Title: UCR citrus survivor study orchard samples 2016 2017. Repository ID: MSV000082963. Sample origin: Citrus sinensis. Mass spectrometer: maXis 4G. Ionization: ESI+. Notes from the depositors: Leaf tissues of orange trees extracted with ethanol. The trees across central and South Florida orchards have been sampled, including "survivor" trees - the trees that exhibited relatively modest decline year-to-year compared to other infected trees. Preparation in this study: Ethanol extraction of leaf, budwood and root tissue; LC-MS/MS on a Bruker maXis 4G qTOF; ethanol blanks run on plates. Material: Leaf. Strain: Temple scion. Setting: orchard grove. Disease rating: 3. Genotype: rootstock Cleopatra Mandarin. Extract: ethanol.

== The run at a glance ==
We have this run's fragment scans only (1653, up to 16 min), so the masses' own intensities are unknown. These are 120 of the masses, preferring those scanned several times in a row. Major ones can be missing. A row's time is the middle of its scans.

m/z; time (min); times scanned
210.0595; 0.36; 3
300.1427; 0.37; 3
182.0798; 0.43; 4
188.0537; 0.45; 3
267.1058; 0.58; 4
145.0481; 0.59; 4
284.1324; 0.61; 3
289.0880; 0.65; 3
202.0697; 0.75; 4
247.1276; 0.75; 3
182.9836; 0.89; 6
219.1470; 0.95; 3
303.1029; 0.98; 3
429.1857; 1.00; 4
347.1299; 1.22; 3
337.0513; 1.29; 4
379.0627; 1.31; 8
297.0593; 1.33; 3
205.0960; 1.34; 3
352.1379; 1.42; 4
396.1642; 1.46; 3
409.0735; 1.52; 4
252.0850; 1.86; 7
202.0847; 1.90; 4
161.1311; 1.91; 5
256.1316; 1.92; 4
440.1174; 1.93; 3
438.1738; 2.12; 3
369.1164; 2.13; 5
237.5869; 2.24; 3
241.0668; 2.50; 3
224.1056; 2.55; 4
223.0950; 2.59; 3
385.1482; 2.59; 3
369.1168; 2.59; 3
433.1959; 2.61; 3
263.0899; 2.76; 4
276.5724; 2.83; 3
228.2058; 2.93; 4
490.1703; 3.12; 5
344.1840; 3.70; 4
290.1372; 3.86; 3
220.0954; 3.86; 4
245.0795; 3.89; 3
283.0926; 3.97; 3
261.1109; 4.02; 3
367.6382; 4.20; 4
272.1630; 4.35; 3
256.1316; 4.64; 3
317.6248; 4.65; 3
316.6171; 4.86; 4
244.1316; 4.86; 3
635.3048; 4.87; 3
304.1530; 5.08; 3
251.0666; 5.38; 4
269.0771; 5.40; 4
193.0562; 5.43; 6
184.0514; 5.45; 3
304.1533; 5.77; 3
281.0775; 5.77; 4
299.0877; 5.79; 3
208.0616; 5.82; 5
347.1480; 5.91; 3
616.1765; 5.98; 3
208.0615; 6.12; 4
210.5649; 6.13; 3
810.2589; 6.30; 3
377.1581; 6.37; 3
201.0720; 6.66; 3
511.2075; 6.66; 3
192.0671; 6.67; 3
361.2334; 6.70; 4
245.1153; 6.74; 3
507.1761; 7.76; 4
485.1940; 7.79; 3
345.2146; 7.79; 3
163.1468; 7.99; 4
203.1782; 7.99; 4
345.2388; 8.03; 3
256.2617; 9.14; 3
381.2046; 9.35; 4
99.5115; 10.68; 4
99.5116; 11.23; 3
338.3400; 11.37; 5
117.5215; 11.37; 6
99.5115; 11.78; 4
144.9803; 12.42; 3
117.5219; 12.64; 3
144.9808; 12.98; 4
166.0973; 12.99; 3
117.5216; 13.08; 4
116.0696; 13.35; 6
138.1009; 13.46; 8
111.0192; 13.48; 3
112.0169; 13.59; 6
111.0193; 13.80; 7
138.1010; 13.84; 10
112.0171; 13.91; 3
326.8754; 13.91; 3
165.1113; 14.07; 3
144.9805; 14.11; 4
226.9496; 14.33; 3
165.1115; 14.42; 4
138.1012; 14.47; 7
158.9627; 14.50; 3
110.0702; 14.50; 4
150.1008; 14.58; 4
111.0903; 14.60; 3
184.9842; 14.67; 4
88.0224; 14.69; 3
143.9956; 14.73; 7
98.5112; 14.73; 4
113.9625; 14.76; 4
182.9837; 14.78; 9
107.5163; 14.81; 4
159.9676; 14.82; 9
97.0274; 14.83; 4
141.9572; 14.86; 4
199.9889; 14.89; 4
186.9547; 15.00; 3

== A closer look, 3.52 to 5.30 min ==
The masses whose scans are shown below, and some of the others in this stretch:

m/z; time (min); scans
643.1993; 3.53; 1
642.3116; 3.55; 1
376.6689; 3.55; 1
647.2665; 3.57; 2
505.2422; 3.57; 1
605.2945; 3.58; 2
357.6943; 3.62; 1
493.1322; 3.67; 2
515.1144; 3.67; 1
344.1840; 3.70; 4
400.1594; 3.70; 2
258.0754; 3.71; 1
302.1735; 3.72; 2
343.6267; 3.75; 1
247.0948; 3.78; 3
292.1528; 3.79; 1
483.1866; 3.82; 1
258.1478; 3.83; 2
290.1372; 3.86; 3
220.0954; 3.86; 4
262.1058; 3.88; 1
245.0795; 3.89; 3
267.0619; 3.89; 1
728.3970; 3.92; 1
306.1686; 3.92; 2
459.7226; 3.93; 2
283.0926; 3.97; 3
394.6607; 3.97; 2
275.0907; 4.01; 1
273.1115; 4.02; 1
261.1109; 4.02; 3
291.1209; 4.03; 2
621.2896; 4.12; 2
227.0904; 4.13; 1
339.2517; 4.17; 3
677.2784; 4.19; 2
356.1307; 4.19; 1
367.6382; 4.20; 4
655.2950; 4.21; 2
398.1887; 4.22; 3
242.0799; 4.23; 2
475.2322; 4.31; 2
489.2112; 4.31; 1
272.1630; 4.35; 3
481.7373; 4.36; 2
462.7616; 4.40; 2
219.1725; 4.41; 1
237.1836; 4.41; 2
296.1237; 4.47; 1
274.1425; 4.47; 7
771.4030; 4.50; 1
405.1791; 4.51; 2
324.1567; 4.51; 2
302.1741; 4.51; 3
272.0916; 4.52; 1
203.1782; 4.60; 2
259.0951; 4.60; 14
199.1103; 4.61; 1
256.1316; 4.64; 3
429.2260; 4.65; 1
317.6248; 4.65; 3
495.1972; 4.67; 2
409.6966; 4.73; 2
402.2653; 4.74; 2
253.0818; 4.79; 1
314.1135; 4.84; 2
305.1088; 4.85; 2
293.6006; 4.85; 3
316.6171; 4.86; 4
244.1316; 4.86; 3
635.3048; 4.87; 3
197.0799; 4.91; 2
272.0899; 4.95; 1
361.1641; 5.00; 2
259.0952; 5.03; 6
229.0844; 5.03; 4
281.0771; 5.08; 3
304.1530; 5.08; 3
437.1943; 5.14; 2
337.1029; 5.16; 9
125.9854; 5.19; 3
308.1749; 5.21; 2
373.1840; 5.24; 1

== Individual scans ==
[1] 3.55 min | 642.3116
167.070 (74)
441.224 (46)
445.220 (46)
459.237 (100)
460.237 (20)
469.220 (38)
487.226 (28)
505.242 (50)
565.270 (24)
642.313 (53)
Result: Fragments with one fitting formula: 167.070 C9H11O3+.

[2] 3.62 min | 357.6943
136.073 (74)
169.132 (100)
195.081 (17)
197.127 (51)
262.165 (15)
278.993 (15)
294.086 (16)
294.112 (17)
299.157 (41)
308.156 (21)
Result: No confident match or formula.

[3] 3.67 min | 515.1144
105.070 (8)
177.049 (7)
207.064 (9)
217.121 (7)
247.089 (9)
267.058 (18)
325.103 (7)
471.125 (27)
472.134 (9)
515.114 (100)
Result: Best ion formula, uncertain: C23H24NaO12+. This ion alone may not settle the call.

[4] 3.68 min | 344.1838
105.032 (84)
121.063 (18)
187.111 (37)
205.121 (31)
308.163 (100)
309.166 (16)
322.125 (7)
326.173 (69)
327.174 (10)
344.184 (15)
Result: The ion is C20H26NO4+. Likely class: Benzene and substituted derivatives.
Peak assignments:
105.032: C7H5O+
187.111: C13H15O+
205.121: C13H17O2+
308.163: C20H22NO2+
326.173: C20H24NO3+
344.184: C20H26NO4+ (precursor)

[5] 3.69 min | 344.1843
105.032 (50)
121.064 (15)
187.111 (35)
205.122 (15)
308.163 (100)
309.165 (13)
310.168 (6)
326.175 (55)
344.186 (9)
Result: The ion is C20H26NO4+. Likely class: Benzene and substituted derivatives.
Peak assignments:
105.032: C7H5O+
121.064: C8H9O+
187.111: C13H15O+
205.122: C13H17O2+
308.163: C20H22NO2+
344.186: C20H26NO4+ (precursor)

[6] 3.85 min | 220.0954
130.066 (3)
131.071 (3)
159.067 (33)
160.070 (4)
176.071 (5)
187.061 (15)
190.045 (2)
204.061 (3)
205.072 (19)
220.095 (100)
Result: The ion is C12H14NO3+.
Peak assignments:
159.067: C10H9NO+•
187.061: C11H9NO2+•
205.072: C11H11NO3+•
220.095: C12H14NO3+ (precursor)

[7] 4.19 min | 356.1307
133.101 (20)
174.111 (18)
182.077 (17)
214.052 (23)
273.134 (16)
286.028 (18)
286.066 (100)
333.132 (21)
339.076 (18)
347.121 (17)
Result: Fragments with one fitting formula: 133.101 C10H13+. Formula candidates: C16H21F2N3O2P+ 0.63. The first would be C16H20F2N3O2P as [M+H]+.

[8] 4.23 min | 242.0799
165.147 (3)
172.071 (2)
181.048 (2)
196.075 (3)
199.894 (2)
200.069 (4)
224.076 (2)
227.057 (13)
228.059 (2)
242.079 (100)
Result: The ion is C14H12NO3+.
Peak assignments:
196.075: C13H10NO+
200.069: C12H10NO2+
227.057: C13H9NO3+•
242.079: C14H12NO3+ (precursor)
Ranked candidates for C14H11NO3 [M+H]+:
1,3-dihydroxy-N-methylacridone, Cn1c2ccccc2c(=O)c2c(O)cc(O)cc21 0.16
8-methoxy-3-methyl-9H-carbazole-1,4-dione, COc1cccc2c3c([nH]c12)C(=O)C=C(C)C3=O 0.03
other 0.81

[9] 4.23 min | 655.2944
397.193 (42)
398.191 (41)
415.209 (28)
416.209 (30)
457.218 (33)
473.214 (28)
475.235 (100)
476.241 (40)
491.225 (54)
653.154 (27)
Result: Best ion formula, uncertain: C32H47O14+. A better scan would help confirm this.

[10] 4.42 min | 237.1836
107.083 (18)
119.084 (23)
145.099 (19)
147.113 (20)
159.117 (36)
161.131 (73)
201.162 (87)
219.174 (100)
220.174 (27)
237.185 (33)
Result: The ion is C15H25O2+.
Peak assignments:
119.084: C9H11+
161.131: C12H17+
201.162: C15H21+
219.174: C15H23O+
237.185: C15H25O2+ (precursor)

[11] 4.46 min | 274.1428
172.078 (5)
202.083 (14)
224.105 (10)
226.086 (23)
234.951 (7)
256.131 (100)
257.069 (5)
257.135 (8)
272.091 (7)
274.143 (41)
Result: Ion C16H20NO3+, likely [M+H]+ of C16H19NO3; structure open. Likely class: Quinolines and derivatives.
Peak assignments:
224.105: C15H14NO+
256.131: C16H18NO2+
274.143: C16H20NO3+ (precursor)

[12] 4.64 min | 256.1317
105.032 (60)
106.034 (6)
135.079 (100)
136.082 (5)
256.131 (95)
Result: The ion is C16H18NO2+. Likely class: Benzene and substituted derivatives.
Peak assignments:
105.032: C7H5O+
135.079: C9H11O+
256.131: C16H18NO2+ (precursor)

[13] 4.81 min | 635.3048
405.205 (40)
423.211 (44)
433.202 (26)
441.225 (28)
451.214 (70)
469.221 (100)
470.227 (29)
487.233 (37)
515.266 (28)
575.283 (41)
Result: Precursor loses C2H4O2 to 575.283.

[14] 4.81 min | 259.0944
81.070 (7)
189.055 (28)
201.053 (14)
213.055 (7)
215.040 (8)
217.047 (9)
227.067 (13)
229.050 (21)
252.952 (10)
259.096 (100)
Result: Best ion formula, uncertain: C15H15O4+.

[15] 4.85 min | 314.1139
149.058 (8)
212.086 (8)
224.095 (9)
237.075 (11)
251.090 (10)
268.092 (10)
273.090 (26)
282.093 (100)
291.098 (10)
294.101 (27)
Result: Best ion formula, uncertain: C15H21ClNO4+. A better scan would help confirm this. Some main peaks are unassigned, so the spectrum may be mixed.

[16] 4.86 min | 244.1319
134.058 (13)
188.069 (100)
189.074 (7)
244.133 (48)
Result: Ion C15H18NO2+, likely [M+H]+ of C15H17NO2; structure open. A better scan would help confirm this.
Peak assignments:
134.058: C8H8NO+
188.069: C11H10NO2+
244.133: C15H18NO2+ (precursor)

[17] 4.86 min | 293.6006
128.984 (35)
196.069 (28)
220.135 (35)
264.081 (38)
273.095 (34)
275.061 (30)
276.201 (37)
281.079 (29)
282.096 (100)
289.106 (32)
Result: No annotation.

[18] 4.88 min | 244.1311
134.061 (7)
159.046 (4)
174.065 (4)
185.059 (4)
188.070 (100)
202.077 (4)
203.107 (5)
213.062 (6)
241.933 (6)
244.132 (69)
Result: Ion C15H18NO2+, likely [M+H]+ of C15H17NO2; structure open. A better scan would help confirm this.
Peak assignments:
185.059: C12H9O2+
188.070: C11H10NO2+
244.132: C15H18NO2+ (precursor)
Ranked candidates for C15H17NO2 [M+H]+:
Cn1c2c(c(=O)c3ccccc31)CCC(C)(C)O2 0.15
Cn1c(=O)c2c(c3ccccc31)OC(C)(C)CC2 0.03
other 0.82

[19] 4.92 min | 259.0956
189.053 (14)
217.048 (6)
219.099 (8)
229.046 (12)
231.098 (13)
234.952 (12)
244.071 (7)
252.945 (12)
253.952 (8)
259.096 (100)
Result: The ion is C15H15O4+. A better scan would help confirm this.

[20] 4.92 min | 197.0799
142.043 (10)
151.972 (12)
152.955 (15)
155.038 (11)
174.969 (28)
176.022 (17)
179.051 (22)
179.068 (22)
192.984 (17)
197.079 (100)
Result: Best ion formula, uncertain: C10H13O4+. A better scan would help confirm this. Some main peaks are unassigned, so the spectrum may be mixed.

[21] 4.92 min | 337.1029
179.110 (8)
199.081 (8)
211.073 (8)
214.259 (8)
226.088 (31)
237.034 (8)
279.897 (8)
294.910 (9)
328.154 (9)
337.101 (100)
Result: Best ion formula, uncertain: C18H18NaO5+. This ion alone may not settle the call.

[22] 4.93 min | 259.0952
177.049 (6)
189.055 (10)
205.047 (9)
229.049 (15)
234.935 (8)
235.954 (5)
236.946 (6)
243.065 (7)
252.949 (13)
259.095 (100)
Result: Best ion formula, uncertain: C15H15O4+.

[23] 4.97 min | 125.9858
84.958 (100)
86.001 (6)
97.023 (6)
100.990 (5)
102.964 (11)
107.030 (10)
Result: Reads as inorganic or metal-containing ion.

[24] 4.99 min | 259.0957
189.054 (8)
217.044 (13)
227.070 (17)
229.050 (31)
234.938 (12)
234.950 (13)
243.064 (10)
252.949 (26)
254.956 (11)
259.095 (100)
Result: The ion is C15H15O4+. A better scan would help confirm this.

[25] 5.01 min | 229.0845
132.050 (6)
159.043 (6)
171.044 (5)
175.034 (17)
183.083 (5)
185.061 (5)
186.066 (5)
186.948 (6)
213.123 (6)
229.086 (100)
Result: The ion is C14H13O3+.

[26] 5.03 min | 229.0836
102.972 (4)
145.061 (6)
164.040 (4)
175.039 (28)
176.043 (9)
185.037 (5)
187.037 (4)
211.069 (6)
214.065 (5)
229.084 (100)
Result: Best ion formula, uncertain: C14H13O3+. A better scan would help confirm this.

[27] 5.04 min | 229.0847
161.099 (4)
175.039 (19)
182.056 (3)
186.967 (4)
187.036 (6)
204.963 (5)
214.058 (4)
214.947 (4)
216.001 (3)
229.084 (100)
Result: The ion is C14H13O3+. A better scan would help confirm this.

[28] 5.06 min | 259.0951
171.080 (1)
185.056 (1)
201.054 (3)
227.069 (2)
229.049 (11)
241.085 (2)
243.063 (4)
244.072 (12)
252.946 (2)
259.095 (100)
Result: The ion is C15H15O4+. Likely class: Benzopyrans.
Peak assignments:
171.080: C12H11O+
201.054: C12H9O3+
227.069: C14H11O3+
229.049: C13H9O4+
241.085: C15H13O3+
243.063: C14H11O4+
244.072: C14H12O4+•
259.095: C15H15O4+ (precursor)

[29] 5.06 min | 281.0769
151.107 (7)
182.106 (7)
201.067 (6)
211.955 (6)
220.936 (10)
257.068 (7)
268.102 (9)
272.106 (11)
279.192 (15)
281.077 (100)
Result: The ion is C15H14NaO4+. This ion alone may not settle the call.

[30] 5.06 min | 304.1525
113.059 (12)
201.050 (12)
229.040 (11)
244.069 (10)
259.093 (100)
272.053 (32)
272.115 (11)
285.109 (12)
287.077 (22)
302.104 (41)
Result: Best ion formula, uncertain: C17H22NO4+. Some main peaks are unassigned, so the spectrum may be mixed.

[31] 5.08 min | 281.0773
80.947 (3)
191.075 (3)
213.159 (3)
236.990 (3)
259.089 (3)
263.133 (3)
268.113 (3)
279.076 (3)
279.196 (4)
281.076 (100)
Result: The ion is C15H14NaO4+. This ion alone may not settle the call.

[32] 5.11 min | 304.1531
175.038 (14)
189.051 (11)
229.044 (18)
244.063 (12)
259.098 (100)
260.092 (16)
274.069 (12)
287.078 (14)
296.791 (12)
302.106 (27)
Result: Best ion formula, uncertain: C17H22NO4+. A better scan would help confirm this. Some main peaks are unassigned, so the spectrum may be mixed.

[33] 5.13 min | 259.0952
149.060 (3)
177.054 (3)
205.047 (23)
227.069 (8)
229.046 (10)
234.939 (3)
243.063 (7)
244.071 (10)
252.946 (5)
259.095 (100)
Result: The ion is C15H15O4+.

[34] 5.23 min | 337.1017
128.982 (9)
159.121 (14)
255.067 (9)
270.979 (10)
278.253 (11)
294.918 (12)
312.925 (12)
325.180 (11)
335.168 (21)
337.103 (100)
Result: Best ion formula, uncertain: C18H18NaO5+. This ion alone may not settle the call.

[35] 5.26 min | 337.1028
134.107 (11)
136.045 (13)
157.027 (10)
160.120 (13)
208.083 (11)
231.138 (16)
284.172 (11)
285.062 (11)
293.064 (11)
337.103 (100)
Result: Best ion formula, uncertain: C18H18NaO5+. This ion alone may not settle the call.

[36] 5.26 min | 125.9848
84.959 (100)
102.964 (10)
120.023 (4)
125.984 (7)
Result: Probably not a sample metabolite as such: calcium adduct ion, CaC3H4NO2+. A better scan would help confirm this.

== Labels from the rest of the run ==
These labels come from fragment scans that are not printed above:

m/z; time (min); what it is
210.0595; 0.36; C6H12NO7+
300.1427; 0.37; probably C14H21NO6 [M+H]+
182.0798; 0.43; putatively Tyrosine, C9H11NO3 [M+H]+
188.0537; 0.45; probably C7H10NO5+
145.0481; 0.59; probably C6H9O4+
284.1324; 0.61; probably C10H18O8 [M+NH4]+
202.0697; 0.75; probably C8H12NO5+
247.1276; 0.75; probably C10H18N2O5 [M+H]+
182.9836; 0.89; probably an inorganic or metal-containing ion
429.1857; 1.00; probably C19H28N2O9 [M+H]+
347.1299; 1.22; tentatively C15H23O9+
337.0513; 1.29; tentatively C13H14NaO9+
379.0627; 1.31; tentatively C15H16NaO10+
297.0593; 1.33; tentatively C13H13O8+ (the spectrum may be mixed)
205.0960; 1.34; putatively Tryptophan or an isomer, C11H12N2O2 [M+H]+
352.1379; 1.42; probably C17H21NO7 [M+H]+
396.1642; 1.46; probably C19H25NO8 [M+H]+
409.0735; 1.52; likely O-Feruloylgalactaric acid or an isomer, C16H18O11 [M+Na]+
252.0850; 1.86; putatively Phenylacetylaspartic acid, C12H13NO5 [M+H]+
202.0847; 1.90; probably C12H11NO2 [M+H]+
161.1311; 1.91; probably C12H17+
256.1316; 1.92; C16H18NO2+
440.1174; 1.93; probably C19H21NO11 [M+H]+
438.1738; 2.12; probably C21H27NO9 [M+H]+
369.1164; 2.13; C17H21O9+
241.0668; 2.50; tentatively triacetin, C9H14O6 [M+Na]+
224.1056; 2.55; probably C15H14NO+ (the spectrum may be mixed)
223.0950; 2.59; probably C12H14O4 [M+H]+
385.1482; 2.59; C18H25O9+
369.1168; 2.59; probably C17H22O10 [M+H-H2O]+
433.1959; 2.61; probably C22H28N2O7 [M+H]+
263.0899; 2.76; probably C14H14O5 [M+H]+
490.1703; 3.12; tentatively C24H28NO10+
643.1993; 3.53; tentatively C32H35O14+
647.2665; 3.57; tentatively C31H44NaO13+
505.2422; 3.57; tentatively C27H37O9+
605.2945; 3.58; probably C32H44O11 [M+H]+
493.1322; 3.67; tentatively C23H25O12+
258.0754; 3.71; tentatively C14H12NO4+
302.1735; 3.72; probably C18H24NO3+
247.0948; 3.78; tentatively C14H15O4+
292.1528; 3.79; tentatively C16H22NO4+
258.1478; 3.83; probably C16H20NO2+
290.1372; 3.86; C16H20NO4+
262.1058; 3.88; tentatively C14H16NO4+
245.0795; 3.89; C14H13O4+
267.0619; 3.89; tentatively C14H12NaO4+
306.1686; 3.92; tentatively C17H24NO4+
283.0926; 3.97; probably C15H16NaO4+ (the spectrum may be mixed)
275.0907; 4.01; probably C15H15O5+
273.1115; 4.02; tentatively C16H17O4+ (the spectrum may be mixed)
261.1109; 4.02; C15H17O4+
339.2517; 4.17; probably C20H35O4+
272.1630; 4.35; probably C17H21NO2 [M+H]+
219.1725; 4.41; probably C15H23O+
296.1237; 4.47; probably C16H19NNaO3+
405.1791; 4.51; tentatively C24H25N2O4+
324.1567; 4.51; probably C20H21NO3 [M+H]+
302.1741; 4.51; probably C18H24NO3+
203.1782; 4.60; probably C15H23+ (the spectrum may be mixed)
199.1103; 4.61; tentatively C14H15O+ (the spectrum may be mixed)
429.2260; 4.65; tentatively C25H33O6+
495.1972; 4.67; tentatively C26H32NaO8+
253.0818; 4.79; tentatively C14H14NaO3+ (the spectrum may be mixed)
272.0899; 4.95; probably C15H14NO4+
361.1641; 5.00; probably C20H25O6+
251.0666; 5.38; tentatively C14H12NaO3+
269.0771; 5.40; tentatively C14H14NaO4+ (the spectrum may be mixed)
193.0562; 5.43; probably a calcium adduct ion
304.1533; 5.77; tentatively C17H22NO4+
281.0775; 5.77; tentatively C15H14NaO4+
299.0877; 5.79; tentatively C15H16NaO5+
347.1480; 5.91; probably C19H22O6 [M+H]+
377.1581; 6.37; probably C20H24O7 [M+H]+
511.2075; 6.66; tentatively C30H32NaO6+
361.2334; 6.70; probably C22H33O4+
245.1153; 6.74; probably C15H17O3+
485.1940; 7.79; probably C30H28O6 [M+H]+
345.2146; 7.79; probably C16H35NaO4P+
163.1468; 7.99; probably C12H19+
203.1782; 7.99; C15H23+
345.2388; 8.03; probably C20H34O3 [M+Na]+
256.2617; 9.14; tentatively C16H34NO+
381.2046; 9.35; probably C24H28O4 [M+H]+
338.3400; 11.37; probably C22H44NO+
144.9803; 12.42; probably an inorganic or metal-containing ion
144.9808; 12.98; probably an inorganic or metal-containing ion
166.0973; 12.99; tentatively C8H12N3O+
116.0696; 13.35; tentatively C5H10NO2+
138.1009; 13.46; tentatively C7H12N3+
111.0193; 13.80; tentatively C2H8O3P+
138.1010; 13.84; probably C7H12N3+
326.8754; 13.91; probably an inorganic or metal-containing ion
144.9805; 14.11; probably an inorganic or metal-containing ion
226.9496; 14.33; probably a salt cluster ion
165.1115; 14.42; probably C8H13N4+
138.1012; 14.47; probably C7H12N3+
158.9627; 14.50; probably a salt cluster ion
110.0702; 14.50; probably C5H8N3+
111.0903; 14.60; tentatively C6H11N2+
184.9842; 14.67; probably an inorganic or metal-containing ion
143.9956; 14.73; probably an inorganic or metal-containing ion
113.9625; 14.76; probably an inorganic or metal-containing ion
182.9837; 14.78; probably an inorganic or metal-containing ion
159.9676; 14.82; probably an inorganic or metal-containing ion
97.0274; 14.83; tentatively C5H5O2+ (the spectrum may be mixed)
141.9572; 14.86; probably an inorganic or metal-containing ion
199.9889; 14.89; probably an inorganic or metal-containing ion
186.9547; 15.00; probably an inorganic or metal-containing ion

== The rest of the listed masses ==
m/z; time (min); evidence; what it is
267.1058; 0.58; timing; probably [M+H]+ of the molecule that gives 284.1324 (C10H18O8)
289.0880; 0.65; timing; probably [M+Na]+ of the molecule that gives 284.1324 (C10H18O8)
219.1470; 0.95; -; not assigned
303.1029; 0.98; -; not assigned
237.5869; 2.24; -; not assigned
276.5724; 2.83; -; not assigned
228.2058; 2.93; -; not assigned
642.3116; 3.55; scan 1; not assigned
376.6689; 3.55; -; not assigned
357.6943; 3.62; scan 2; not assigned
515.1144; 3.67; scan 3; tentatively C23H24NaO12+
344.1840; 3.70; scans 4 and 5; C20H26NO4+
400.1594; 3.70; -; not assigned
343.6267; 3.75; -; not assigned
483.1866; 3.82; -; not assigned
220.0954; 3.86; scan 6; C12H14NO3+
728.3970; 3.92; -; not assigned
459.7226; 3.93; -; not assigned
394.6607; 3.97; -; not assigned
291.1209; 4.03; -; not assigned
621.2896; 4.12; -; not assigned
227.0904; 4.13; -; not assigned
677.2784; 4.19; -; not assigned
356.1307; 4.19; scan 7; not assigned
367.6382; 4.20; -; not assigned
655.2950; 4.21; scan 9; tentatively C32H47O14+
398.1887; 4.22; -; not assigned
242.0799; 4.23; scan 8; C14H12NO3+
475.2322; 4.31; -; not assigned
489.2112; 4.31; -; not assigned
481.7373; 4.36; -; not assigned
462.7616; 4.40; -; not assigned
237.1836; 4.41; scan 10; C15H25O2+
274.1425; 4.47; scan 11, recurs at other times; probably C16H19NO3 [M+H]+ (perhaps background, or a peak's tail)
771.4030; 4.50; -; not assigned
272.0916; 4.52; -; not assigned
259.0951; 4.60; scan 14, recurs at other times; tentatively C15H15O4+ (perhaps background, or a peak's tail)
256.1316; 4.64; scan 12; C16H18NO2+
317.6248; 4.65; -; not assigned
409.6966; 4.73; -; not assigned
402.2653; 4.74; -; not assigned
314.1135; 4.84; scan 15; tentatively C15H21ClNO4+ (the spectrum may be mixed)
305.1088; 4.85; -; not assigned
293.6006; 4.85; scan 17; not assigned
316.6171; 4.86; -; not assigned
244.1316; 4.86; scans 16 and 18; probably C15H17NO2 [M+H]+
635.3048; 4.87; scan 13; not assigned
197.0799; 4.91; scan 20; tentatively C10H13O4+ (the spectrum may be mixed)
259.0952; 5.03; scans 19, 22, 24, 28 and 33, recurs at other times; probably C15H15O4+ (perhaps background, or a peak's tail)
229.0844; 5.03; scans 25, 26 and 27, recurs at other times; probably C14H13O3+ (perhaps background, or a peak's tail)
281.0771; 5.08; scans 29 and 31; probably C15H14NaO4+
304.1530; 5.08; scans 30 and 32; tentatively C17H22NO4+ (the spectrum may be mixed)
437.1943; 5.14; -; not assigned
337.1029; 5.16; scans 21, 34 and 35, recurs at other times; tentatively C18H18NaO5+ (perhaps background, or a peak's tail)
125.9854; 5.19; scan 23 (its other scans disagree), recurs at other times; probably an inorganic or metal-containing ion (perhaps background, or a peak's tail)
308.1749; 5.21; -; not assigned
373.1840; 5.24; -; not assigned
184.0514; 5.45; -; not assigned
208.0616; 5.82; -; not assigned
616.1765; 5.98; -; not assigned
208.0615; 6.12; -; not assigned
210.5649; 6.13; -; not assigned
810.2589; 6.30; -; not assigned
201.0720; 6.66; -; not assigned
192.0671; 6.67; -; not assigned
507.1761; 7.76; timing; probably [M+Na]+ of the molecule that gives 485.1940 (C30H28O6)
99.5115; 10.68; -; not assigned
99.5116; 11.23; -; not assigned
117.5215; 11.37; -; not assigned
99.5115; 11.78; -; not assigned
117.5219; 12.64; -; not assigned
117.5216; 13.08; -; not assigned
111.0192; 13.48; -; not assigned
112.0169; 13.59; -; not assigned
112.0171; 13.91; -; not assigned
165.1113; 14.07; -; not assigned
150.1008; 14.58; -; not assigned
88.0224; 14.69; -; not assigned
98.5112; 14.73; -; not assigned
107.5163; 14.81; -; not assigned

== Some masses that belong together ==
- At 0.61 min, 3 masses probably come from one molecule, C10H18O8: 284.1324 [M+NH4]+, 267.1058 [M+H]+ and 289.0880 [M+Na]+.
- At 7.79 min, 2 masses probably come from one molecule, C30H28O6: 485.1940 [M+H]+ and 507.1761 [M+Na]+.